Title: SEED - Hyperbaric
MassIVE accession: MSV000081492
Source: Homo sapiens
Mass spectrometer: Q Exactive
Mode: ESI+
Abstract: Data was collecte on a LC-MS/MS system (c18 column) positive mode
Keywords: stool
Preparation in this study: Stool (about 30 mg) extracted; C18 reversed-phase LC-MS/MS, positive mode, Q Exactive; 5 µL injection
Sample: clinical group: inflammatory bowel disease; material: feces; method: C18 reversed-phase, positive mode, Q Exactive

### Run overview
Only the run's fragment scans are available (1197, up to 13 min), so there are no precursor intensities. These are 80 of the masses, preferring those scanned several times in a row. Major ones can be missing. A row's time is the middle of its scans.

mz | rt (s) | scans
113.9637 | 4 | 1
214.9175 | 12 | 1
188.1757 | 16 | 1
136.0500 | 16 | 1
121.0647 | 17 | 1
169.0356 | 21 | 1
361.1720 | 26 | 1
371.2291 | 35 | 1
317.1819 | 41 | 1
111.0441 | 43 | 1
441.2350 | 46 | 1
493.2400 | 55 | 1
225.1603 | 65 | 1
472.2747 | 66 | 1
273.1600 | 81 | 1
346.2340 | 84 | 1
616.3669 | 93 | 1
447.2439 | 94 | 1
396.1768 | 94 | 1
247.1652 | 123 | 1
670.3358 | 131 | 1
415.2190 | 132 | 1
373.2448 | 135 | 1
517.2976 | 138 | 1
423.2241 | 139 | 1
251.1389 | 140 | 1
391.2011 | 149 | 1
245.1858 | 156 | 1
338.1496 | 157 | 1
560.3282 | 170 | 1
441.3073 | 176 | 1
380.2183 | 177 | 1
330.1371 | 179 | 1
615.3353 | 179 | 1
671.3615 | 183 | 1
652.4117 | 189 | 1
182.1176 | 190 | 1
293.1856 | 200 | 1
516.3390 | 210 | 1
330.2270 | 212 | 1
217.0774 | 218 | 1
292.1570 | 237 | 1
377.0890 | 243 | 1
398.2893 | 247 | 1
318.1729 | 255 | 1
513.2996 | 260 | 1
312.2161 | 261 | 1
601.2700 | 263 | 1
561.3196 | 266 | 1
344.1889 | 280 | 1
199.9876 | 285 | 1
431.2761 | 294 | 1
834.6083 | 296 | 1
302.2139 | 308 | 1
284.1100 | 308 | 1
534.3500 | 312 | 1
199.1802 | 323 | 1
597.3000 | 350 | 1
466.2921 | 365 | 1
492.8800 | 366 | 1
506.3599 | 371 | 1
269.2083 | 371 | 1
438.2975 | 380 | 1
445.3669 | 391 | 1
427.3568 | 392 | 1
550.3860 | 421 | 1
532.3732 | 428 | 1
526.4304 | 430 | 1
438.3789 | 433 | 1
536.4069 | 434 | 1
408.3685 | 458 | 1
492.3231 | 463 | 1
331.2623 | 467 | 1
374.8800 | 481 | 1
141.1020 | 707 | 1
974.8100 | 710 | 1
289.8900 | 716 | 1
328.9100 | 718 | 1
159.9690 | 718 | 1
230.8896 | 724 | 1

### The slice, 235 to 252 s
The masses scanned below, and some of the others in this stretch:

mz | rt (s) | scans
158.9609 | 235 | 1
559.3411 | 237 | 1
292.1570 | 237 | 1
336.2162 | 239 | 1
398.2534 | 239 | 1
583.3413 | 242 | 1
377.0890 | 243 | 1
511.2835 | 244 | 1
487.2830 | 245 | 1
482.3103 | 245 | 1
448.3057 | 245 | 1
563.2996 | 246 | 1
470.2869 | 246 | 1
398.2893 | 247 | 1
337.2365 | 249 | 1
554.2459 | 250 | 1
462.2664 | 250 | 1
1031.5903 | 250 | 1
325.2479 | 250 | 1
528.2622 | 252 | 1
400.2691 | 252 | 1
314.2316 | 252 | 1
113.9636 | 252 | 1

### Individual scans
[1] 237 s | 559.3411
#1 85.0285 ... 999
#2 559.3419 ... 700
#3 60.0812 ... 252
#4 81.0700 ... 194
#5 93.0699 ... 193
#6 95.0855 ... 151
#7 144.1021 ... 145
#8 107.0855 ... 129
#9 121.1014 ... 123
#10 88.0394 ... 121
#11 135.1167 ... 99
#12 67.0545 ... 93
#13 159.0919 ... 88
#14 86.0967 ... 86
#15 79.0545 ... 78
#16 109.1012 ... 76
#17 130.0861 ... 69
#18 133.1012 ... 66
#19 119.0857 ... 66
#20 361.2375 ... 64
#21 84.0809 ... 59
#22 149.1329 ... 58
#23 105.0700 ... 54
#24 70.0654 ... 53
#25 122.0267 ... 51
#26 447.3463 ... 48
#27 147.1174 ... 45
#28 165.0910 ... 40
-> Small ions: 159.0919 C10H11N2+, 149.1329 C11H17+, 144.1021 C7H14NO2+, 135.1167 C10H15+, 133.1012 C10H13+, 130.0861 C6H12NO2+, 121.1014 C9H13+, 119.0857 C9H11+, 109.1012 C8H13+, 107.0855 C8H11+, 105.0700 C8H9+, 95.0855 C7H11+, 93.0699 C7H9+, 88.0394 C3H6NO2+, 86.0967 C5H12N+, 85.0285 C4H5O2+, 84.0809 C5H10N+, 81.0700 C6H9+, 79.0545 C6H7+, 70.0654 C4H8N+, 67.0545 C5H7+, 60.0812 C3H10N+. Often a marker: 85.0285 (the acylcarnitine marker); isomers are possible. Candidate ion formulas, none certain: C28H51N2O7S+ 0.17. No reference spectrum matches.

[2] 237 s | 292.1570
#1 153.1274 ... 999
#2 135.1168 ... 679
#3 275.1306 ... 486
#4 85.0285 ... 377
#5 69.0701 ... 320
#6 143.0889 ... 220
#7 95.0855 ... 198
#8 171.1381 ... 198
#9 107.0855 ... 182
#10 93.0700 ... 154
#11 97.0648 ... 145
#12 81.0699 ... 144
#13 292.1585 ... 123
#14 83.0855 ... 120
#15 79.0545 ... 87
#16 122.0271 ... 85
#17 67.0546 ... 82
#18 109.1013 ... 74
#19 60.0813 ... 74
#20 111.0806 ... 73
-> The ion is C13H26NO4S+. Confidence 0.99. Likely class: Carboxylic acids and derivatives.
Fragment ions:
- 292.1585 C13H26NO4S+ precursor
- 275.1306 C13H23O4S+
- 171.1381 C10H19O2+
- 153.1274 C10H17O+
- 143.0889 C8H15S+
- 135.1168 C10H15+
- 122.0271 C3H8NO2S+
- 111.0806 C7H11O+
- 109.1013 C8H13+
- 107.0855 C8H11+
- 97.0648 C6H9O+
- 95.0855 C7H11+
- 93.0700 C7H9+
- 85.0285 C4H5O2+
- 83.0855 C6H11+
- 81.0699 C6H9+
- 79.0545 C6H7+
- 69.0701 C5H9+
- 67.0546 C5H7+
- 60.0813 C3H10N+

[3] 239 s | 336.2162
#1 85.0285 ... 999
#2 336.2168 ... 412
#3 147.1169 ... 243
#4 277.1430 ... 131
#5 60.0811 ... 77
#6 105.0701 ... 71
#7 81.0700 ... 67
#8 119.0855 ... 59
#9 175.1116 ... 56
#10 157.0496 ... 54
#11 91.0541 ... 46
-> The ion is C19H30NO4+. Confidence 1.00.
Fragment ions:
- 336.2168 C19H30NO4+ precursor
- 277.1430 C16H21O4+
- 175.1116 C12H15O+
- 157.0496 C7H9O4+
- 147.1169 C11H15+
- 119.0855 C9H11+
- 105.0701 C8H9+
- 91.0541 C7H7+
- 85.0285 C4H5O2+
- 81.0700 C6H9+
- 60.0811 C3H10N+

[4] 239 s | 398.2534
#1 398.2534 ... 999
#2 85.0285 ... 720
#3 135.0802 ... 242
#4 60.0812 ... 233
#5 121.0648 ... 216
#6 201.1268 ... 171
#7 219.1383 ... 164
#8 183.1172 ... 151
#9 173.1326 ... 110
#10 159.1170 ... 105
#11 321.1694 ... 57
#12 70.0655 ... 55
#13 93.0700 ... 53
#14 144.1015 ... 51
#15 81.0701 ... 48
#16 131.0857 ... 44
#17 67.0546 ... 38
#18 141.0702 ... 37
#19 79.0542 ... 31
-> acylcarnitine; CAR 14:3;O2; C21H35NO6; [M+H]+.
Fragment ions:
- 398.2534 C21H36NO6+ precursor
- 321.1694 C18H25O5+
- 219.1383 C14H19O2+
- 201.1268 C14H17O+
- 183.1172 C14H15+
- 173.1326 C13H17+
- 159.1170 C12H15+
- 144.1015 C7H14NO2+
- 141.0702 C11H9+
- 135.0802 C9H11O+
- 131.0857 C10H11+
- 121.0648 C8H9O+
- 93.0700 C7H9+
- 85.0285 C4H5O2+
- 81.0701 C6H9+
- 79.0542 C6H7+
- 70.0655 C4H8N+
- 67.0546 C5H7+
- 60.0812 C3H10N+

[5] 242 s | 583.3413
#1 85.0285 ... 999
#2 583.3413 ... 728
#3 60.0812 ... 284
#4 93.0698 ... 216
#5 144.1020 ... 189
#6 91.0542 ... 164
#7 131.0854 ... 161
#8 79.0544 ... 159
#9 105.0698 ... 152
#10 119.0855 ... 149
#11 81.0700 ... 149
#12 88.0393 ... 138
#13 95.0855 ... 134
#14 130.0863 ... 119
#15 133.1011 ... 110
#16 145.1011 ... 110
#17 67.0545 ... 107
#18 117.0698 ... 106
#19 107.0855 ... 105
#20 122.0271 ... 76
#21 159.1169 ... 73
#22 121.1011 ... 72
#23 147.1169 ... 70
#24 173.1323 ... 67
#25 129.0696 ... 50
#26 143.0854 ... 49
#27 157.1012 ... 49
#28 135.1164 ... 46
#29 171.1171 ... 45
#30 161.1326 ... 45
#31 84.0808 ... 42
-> Small ions: 173.1323 C13H17+, 159.1169 C12H15+, 147.1169 C11H15+, 145.1011 C11H13+, 144.1020 C7H14NO2+, 133.1011 C10H13+, 131.0854 C10H11+, 130.0863 C6H12NO2+, 129.0696 C10H9+, 121.1011 C9H13+, 119.0855 C9H11+, 117.0698 C9H9+, 107.0855 C8H11+, 105.0698 C8H9+, 95.0855 C7H11+, 93.0698 C7H9+, 91.0542 C7H7+, 88.0393 C3H6NO2+, 85.0285 C4H5O2+, 81.0700 C6H9+, 79.0544 C6H7+, 67.0545 C5H7+, 60.0812 C3H10N+. Often a marker: 91.0542 (benzyl or tropylium), 85.0285 (the acylcarnitine marker); isomers are possible. Candidate ion formulas, none certain: C30H51N2O7S+ 0.45. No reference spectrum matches.

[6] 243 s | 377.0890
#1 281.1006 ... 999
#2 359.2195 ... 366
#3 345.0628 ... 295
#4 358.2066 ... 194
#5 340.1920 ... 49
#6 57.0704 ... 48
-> C14H18N4NaO5S+; most likely C14H18N4O5S as [M+Na]+. No structure assigned. This ion alone may not settle the call. Confidence 0.90.
Fragment ions:
- 345.0628 C13H14N4NaO4S+
- 281.1006 C13H14N4NaO2+
- 57.0704 C4H9+

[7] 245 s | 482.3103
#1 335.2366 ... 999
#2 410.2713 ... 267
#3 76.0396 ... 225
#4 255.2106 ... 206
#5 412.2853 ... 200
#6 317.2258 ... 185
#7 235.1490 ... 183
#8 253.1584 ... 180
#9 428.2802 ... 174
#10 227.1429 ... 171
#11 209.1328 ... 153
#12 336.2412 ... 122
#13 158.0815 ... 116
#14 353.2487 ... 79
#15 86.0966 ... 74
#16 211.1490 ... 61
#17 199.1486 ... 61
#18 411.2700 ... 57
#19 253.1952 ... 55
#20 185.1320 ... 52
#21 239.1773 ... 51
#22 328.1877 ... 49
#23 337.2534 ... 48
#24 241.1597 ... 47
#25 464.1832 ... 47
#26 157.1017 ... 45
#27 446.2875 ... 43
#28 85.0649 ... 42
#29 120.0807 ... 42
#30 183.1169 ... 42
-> C26H44NO7+; most likely C26H43NO7 as [M+H]+. No structure assigned. Confidence 0.91.
Structure candidates for C26H43NO7 [M+H]+, most likely first:
- CC(CCC(=O)NCC(=O)O)C1CCC2C3C(O)CC4C(O)C(O)CCC4(C)C3CC(O)C12C: 0.06
- CC(CCC(=O)NCC(=O)O)C1CCC2C3C(O)C(O)C4CC(O)CCC4(C)C3CC(O)C12C (in silico): 0.05
- CC(CCC(=O)NCC(=O)O)C1CCC2C3C(O)CC4CC(O)CC(O)C4(C)C3CC(O)C12C (in silico): 0.03
- something else: 0.86
Fragment ions:
- 428.2802 C26H38NO4+
- 353.2487 C24H33O2+
- 337.2534 C24H33O+
- 335.2366 C24H31O+
- 317.2258 C24H29+
- 255.2106 C19H27+
- 253.1952 C19H25+
- 253.1584 C18H21O+
- 235.1490 C18H19+
- 227.1429 C16H19O+
- 211.1490 C16H19+
- 209.1328 C16H17+
- 199.1486 C15H19+
- 185.1320 C14H17+
- 183.1169 C14H15+
- 158.0815 C7H12NO3+
- 157.1017 C12H13+
- 120.0807 C8H10N+
- 86.0966 C5H12N+
- 85.0649 C5H9O+
- 76.0396 C2H6NO2+

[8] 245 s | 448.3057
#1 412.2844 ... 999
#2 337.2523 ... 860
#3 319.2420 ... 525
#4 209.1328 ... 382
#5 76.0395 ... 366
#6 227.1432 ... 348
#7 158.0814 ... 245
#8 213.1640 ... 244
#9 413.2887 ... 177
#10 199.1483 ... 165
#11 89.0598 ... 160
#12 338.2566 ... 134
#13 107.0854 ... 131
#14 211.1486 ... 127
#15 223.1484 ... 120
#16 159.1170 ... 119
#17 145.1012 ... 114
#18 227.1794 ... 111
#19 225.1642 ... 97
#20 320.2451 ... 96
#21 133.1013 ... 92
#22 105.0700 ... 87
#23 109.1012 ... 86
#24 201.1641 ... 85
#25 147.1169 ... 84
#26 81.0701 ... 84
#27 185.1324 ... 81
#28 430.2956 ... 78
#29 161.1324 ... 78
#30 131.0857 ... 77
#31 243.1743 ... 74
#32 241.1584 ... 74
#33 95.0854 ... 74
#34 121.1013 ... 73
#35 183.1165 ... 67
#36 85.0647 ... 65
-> [M+H-H2O]+, C26H43NO6, CC(CCC(O)=NCC(=O)O)C1CCC2C3C(O)CC4CC(O)CCC4(C)C3CC(O)C12C, glycocholic acid [level 2] No standard was run, so an isomer is possible.
Fragment ions:
- 430.2956 C26H40NO4+
- 412.2844 C26H38NO3+
- 337.2523 C24H33O+
- 319.2420 C24H31+
- 227.1794 C17H23+
- 227.1432 C16H19O+
- 225.1642 C17H21+
- 223.1484 C17H19+
- 213.1640 C16H21+
- 211.1486 C16H19+
- 209.1328 C16H17+
- 201.1641 C15H21+
- 199.1483 C15H19+
- 185.1324 C14H17+
- 183.1165 C14H15+
- 161.1324 C12H17+
- 159.1170 C12H15+
- 158.0814 C7H12NO3+
- 145.1012 C11H13+
- 133.1013 C10H13+
- 131.0857 C10H11+
- 121.1013 C9H13+
- 109.1012 C8H13+
- 107.0854 C8H11+
- 105.0700 C8H9+
- 95.0854 C7H11+
- 85.0647 C5H9O+
- 81.0701 C6H9+
- 76.0395 C2H6NO2+

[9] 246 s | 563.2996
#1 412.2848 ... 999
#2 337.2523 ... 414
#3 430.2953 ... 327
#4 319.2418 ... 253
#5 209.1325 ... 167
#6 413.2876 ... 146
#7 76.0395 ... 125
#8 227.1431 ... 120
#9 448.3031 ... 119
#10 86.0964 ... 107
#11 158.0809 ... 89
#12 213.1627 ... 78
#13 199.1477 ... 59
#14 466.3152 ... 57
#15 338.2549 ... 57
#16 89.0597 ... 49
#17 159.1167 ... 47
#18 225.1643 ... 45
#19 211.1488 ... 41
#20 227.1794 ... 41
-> The ion is C26H47N2O9S+.

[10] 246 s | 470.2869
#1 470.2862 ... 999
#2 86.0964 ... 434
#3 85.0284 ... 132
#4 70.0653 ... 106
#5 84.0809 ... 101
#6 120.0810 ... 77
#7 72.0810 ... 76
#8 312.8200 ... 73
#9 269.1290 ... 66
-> The ion is C26H41NNaO5+. This ion alone may not settle the call. Confidence 0.98.
Fragment ions:
- 470.2862 C26H41NNaO5+ precursor
- 120.0810 C8H10N+
- 86.0964 C5H12N+
- 85.0284 C4H5O2+
- 84.0809 C5H10N+
- 72.0810 C4H10N+
- 70.0653 C4H8N+

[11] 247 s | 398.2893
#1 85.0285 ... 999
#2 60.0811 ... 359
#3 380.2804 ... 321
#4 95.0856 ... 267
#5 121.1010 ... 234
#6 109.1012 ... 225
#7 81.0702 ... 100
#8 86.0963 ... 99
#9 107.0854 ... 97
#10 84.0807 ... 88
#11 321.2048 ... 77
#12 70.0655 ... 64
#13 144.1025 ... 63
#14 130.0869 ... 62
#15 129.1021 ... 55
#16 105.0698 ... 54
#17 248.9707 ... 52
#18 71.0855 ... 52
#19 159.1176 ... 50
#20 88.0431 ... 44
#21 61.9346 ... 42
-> [M+H]+ of CAR 15:2;O, C22H39NO5 (rule-based lipid annotation).
Fragment ions:
- 380.2804 C22H38NO4+
- 159.1176 C12H15+
- 144.1025 C7H14NO2+
- 130.0869 C6H12NO2+
- 121.1010 C9H13+
- 109.1012 C8H13+
- 107.0854 C8H11+
- 105.0698 C8H9+
- 95.0856 C7H11+
- 86.0963 C5H12N+
- 85.0285 C4H5O2+
- 84.0807 C5H10N+
- 81.0702 C6H9+
- 71.0855 C5H11+
- 70.0655 C4H8N+
- 60.0811 C3H10N+

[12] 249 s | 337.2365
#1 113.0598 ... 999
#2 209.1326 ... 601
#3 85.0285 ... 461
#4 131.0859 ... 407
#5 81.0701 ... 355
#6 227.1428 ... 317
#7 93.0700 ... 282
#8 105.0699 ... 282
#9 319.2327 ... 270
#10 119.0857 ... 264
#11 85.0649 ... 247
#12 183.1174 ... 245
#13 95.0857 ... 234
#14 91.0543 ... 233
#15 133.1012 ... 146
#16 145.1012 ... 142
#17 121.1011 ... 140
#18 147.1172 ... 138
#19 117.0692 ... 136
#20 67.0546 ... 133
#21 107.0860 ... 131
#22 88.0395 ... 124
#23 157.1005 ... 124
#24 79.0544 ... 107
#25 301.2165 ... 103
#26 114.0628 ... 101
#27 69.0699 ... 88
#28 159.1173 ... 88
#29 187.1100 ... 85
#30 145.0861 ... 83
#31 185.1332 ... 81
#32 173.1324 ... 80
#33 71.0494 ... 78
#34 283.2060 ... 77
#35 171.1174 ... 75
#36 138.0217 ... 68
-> [M+H]+ of C20H32O4; best candidate, uncertain: PGB1, CCCCCC(O)C=CC1=C(CCCCCCC(=O)O)C(=O)CC1. Confidence 0.69.
Structure candidates for C20H32O4 [M+H]+, most likely first:
- PGB1, CCCCCC(O)C=CC1=C(CCCCCCC(=O)O)C(=O)CC1: 0.69
- something else: 0.31
Fragment ions:
- 301.2165 C20H29O2+
- 283.2060 C20H27O+
- 185.1332 C14H17+
- 183.1174 C14H15+
- 173.1324 C13H17+
- 171.1174 C13H15+
- 159.1173 C12H15+
- 157.1005 C12H13+
- 147.1172 C11H15+
- 145.1012 C11H13+
- 145.0861 C7H13O3+
- 133.1012 C10H13+
- 131.0859 C10H11+
- 121.1011 C9H13+
- 119.0857 C9H11+
- 117.0692 C9H9+
- 113.0598 C6H9O2+
- 107.0860 C8H11+
- 105.0699 C8H9+
- 95.0857 C7H11+
- 93.0700 C7H9+
- 91.0543 C7H7+
- 85.0649 C5H9O+
- 85.0285 C4H5O2+
- 81.0701 C6H9+
- 79.0544 C6H7+
- 71.0494 C4H7O+
- 69.0699 C5H9+
- 67.0546 C5H7+

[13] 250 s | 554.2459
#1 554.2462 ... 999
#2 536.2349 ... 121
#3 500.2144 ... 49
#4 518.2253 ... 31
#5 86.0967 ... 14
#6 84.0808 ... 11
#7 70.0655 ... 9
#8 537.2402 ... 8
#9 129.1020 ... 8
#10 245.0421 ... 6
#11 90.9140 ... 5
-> Neutral losses: H2O to 536.2349, 2 H2O to 518.2253, 3 H2O to 500.2144. Small ions: 129.1020 C6H13N2O+, 86.0967 C5H12N+, 84.0808 C5H10N+, 70.0655 C4H8N+. Candidate ion formulas, none certain: C27H37N3NaO8+ 0.28. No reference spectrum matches.

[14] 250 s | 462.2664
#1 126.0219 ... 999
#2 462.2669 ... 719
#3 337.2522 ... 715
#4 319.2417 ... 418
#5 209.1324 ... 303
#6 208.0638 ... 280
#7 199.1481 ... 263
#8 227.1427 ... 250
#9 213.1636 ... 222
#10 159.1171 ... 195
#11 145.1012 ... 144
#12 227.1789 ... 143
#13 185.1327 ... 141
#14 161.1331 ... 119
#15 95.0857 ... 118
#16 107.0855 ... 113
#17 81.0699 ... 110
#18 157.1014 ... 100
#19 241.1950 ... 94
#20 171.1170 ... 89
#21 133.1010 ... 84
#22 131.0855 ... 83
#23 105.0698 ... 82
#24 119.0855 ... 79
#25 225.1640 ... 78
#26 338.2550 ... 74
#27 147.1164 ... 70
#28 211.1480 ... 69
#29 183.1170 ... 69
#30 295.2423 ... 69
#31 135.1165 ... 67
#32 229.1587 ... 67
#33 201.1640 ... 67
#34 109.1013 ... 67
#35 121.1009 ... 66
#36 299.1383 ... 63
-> Ion formula probably C26H40NO4S+. May be an in-source fragment. Confidence 0.64.
Fragment ions:
- 462.2669 C26H40NO4S+ precursor
- 337.2522 C24H33O+
- 319.2417 C24H31+
- 295.2423 C22H31+
- 241.1950 C18H25+
- 229.1587 C16H21O+
- 227.1789 C17H23+
- 227.1427 C16H19O+
- 225.1640 C17H21+
- 213.1636 C16H21+
- 211.1480 C16H19+
- 209.1324 C16H17+
- 208.0638 C7H14NO4S+
- 201.1640 C15H21+
- 199.1481 C15H19+
- 185.1327 C14H17+
- 183.1170 C14H15+
- 171.1170 C13H15+
- 161.1331 C12H17+
- 159.1171 C12H15+
- 157.1014 C12H13+
- 147.1164 C11H15+
- 145.1012 C11H13+
- 135.1165 C10H15+
- 133.1010 C10H13+
- 131.0855 C10H11+
- 126.0219 C2H8NO3S+
- 121.1009 C9H13+
- 119.0855 C9H11+
- 109.1013 C8H13+
- 107.0855 C8H11+
- 105.0698 C8H9+
- 95.0857 C7H11+
- 81.0699 C6H9+

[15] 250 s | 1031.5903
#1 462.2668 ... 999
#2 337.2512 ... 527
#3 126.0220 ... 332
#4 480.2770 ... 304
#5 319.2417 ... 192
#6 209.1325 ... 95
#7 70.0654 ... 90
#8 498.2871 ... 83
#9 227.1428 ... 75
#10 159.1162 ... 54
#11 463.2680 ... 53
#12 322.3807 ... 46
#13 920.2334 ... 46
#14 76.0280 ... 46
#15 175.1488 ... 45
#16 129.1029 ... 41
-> The ion is C52H91N2O14S2+. Confidence 1.00.
Fragment ions:
- 462.2668 C26H40NO4S+
- 337.2512 C16H37N2O3S+
- 227.1428 C16H19O+
- 175.1488 C13H19+
- 159.1162 C12H15+
- 129.1029 C6H13N2O+
- 126.0220 C2H8NO3S+
- 70.0654 C4H8N+

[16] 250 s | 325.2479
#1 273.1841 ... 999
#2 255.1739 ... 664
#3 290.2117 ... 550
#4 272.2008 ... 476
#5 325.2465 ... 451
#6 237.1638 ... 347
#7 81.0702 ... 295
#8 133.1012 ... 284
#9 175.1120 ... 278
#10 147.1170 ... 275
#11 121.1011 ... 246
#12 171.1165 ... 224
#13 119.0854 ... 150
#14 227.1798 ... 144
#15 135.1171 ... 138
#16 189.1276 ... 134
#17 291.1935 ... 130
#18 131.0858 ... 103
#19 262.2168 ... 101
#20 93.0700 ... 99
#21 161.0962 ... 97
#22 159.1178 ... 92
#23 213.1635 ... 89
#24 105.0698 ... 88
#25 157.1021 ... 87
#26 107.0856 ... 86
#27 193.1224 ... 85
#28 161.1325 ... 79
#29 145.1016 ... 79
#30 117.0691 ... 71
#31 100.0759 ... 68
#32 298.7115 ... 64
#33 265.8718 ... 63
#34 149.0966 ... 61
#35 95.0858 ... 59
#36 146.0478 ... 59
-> Ion formula probably C18H33N2O3+. This spectrum alone may not be enough to confirm it. Confidence 0.54.
Fragment ions:
- 325.2465 C18H33N2O3+ precursor
- 290.2117 C18H28NO2+
- 272.2008 C18H26NO+
- 262.2168 C17H28NO+
- 227.1798 C17H23+
- 213.1635 C16H21+
- 193.1224 C12H17O2+
- 175.1120 C12H15O+
- 171.1165 C13H15+
- 161.1325 C12H17+
- 161.0962 C11H13O+
- 159.1178 C12H15+
- 157.1021 C12H13+
- 149.0966 C10H13O+
- 147.1170 C11H15+
- 145.1016 C11H13+
- 135.1171 C10H15+
- 133.1012 C10H13+
- 131.0858 C10H11+
- 121.1011 C9H13+
- 119.0854 C9H11+
- 117.0691 C9H9+
- 107.0856 C8H11+
- 105.0698 C8H9+
- 100.0759 C5H10NO+
- 95.0858 C7H11+
- 93.0700 C7H9+
- 81.0702 C6H9+

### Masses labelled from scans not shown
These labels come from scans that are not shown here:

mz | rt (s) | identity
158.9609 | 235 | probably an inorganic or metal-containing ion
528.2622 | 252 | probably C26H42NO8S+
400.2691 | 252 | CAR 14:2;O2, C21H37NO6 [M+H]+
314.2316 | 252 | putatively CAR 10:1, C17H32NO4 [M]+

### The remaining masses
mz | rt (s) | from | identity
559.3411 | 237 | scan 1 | no label
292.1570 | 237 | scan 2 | C13H26NO4S+
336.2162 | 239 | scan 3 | C19H30NO4+
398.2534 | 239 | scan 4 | CAR 14:3;O2, C21H35NO6 [M+H]+
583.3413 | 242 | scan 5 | no label
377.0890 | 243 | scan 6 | probably C14H18N4O5S [M+Na]+
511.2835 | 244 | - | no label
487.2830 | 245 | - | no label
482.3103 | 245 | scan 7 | probably C26H43NO7 [M+H]+
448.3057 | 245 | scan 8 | putatively glycocholic acid, C26H43NO6 [M+H-H2O]+
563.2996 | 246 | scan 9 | probably C26H47N2O9S+
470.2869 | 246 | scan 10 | probably C26H41NNaO5+
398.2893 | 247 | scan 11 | CAR 15:2;O, C22H39NO5 [M+H]+
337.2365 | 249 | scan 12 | tentatively PGB1, C20H32O4 [M+H]+
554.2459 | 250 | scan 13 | no label
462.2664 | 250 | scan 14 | tentatively C26H40NO4S+
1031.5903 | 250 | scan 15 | C52H91N2O14S2+
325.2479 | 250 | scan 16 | tentatively C18H33N2O3+
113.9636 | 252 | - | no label